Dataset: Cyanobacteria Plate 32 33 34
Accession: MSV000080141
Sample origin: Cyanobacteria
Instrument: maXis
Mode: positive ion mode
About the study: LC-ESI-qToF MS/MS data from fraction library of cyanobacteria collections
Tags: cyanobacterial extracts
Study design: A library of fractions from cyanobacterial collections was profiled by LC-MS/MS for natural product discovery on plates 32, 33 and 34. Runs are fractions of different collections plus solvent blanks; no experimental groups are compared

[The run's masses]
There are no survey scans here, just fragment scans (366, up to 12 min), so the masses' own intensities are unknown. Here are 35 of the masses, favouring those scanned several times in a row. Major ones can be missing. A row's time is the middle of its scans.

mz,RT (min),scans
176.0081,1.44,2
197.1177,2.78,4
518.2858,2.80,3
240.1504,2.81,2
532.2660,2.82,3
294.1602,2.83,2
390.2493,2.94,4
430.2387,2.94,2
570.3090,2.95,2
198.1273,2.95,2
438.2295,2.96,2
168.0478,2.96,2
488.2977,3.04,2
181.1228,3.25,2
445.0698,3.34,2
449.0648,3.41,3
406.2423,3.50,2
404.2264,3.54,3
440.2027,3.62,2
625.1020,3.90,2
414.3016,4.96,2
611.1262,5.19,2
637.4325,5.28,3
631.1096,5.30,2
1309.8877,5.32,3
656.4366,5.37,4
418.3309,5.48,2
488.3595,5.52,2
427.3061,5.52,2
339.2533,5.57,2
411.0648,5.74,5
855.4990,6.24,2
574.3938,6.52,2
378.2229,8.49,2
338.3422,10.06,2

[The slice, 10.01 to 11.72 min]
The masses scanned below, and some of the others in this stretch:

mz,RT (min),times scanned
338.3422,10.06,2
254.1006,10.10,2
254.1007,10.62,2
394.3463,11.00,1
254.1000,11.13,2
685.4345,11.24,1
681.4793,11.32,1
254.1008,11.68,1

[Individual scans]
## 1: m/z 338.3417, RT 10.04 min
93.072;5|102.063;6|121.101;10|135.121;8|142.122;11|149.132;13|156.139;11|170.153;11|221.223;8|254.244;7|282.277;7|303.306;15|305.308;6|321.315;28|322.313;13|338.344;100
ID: Likely the lipid FA 22:1 amide (C22H43NO, [M+H]+). Confidence 0.74.
Fragment ions: 121.101 = C9H13+; 142.122 = C8H16NO+; 149.132 = C11H17+; 156.139 = C9H18NO+; 170.153 = C10H20NO+; 303.306 = C22H39+; 321.315 = C22H41O+; 338.344 = C22H44NO+ (precursor)

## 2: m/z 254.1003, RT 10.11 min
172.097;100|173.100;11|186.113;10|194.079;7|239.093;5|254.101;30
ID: Likely formula C10H17NO5 ([M+Na]+, ion C10H17NNaO5+). Confidence 0.91. Class: Carboxylic acids and derivatives.
Fragment ions: 172.097 = C8H14NO3+; 186.113 = C9H16NO3+; 194.079 = C8H13NNaO3+; 254.101 = C10H17NNaO5+ (precursor)
Chance of each structure for C10H17NO5 [M+Na]+: 0.42 2-[acetyl(2-acetyloxyethyl)amino]ethyl acetate, CC(=O)OCCN(CCOC(C)=O)C(C)=O; 0.04 (2-acetamido-3-acetyloxybutyl) acetate, CC(=O)NC(COC(C)=O)C(C)OC(C)=O; 0.03 CC(=O)OCC(COC(C)=O)N(C)C(C)=O (in silico); 0.51 not listed

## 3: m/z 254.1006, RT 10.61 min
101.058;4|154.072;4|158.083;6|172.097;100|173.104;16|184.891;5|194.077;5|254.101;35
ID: Likely formula C10H17NO5 ([M+Na]+, ion C10H17NNaO5+). Confidence 0.90.
Fragment ions: 172.097 = C8H14NO3+; 194.077 = C8H13NNaO3+; 254.101 = C10H17NNaO5+ (precursor)
Chance of each structure for C10H17NO5 [M+Na]+: 0.42 2-[acetyl(2-acetyloxyethyl)amino]ethyl acetate, CC(=O)OCCN(CCOC(C)=O)C(C)=O; 0.04 (2-acetamido-3-acetyloxybutyl) acetate, CC(=O)NC(COC(C)=O)C(C)OC(C)=O; 0.03 CC(=O)OCC(COC(C)=O)N(C)C(C)=O (in silico); 0.51 not listed

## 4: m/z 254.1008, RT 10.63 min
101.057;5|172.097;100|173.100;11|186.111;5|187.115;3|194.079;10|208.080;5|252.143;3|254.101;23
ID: Likely formula C10H17NO5 ([M+Na]+, ion C10H17NNaO5+). Confidence 0.90.
Fragment ions: 172.097 = C8H14NO3+; 194.079 = C8H13NNaO3+; 254.101 = C10H17NNaO5+ (precursor)
Chance of each structure for C10H17NO5 [M+Na]+: 0.42 2-[acetyl(2-acetyloxyethyl)amino]ethyl acetate, CC(=O)OCCN(CCOC(C)=O)C(C)=O; 0.04 (2-acetamido-3-acetyloxybutyl) acetate, CC(=O)NC(COC(C)=O)C(C)OC(C)=O; 0.03 CC(=O)OCC(COC(C)=O)N(C)C(C)=O (in silico); 0.51 not listed

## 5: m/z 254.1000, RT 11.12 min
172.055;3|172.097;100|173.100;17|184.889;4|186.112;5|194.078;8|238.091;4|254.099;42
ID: Likely formula C10H17NO5 ([M+Na]+, ion C10H17NNaO5+). Confidence 0.91. Class: Carboxylic acids and derivatives.
Fragment ions: 172.097 = C8H14NO3+; 186.112 = C9H16NO3+; 194.078 = C8H13NNaO3+; 254.099 = C10H17NNaO5+ (precursor)
Chance of each structure for C10H17NO5 [M+Na]+: 0.42 2-[acetyl(2-acetyloxyethyl)amino]ethyl acetate, CC(=O)OCCN(CCOC(C)=O)C(C)=O; 0.04 (2-acetamido-3-acetyloxybutyl) acetate, CC(=O)NC(COC(C)=O)C(C)OC(C)=O; 0.03 CC(=O)OCC(COC(C)=O)N(C)C(C)=O (in silico); 0.51 not listed

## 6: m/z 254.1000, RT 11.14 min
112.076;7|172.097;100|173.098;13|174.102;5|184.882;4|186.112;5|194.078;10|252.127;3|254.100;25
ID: Likely formula C10H17NO5 ([M+Na]+, ion C10H17NNaO5+). Confidence 0.91.
Fragment ions: 112.076 = C6H10NO+; 172.097 = C8H14NO3+; 186.112 = C9H16NO3+; 194.078 = C8H13NNaO3+; 254.100 = C10H17NNaO5+ (precursor)
Chance of each structure for C10H17NO5 [M+Na]+: 0.42 2-[acetyl(2-acetyloxyethyl)amino]ethyl acetate, CC(=O)OCCN(CCOC(C)=O)C(C)=O; 0.04 (2-acetamido-3-acetyloxybutyl) acetate, CC(=O)NC(COC(C)=O)C(C)OC(C)=O; 0.03 CC(=O)OCC(COC(C)=O)N(C)C(C)=O (in silico); 0.51 not listed

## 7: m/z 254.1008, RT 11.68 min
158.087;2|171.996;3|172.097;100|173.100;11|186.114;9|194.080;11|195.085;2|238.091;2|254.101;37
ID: Likely formula C10H17NO5 ([M+Na]+, ion C10H17NNaO5+). Confidence 0.91.
Fragment ions: 172.097 = C8H14NO3+; 186.114 = C9H16NO3+; 194.080 = C8H13NNaO3+; 254.101 = C10H17NNaO5+ (precursor)
Chance of each structure for C10H17NO5 [M+Na]+: 0.42 2-[acetyl(2-acetyloxyethyl)amino]ethyl acetate, CC(=O)OCCN(CCOC(C)=O)C(C)=O; 0.04 (2-acetamido-3-acetyloxybutyl) acetate, CC(=O)NC(COC(C)=O)C(C)OC(C)=O; 0.03 CC(=O)OCC(COC(C)=O)N(C)C(C)=O (in silico); 0.51 not listed

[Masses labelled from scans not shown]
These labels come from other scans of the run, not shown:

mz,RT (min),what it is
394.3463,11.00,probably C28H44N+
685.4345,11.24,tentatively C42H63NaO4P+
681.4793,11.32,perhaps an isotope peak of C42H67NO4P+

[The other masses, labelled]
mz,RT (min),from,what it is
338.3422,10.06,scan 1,"likely FA 22:1 amide, C22H43NO [M+H]+, usually a lab contaminant"
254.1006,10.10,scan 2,probably C10H17NO5 [M+Na]+
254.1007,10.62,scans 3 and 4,probably C10H17NO5 [M+Na]+
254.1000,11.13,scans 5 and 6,probably C10H17NO5 [M+Na]+
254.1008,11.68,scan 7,probably C10H17NO5 [M+Na]+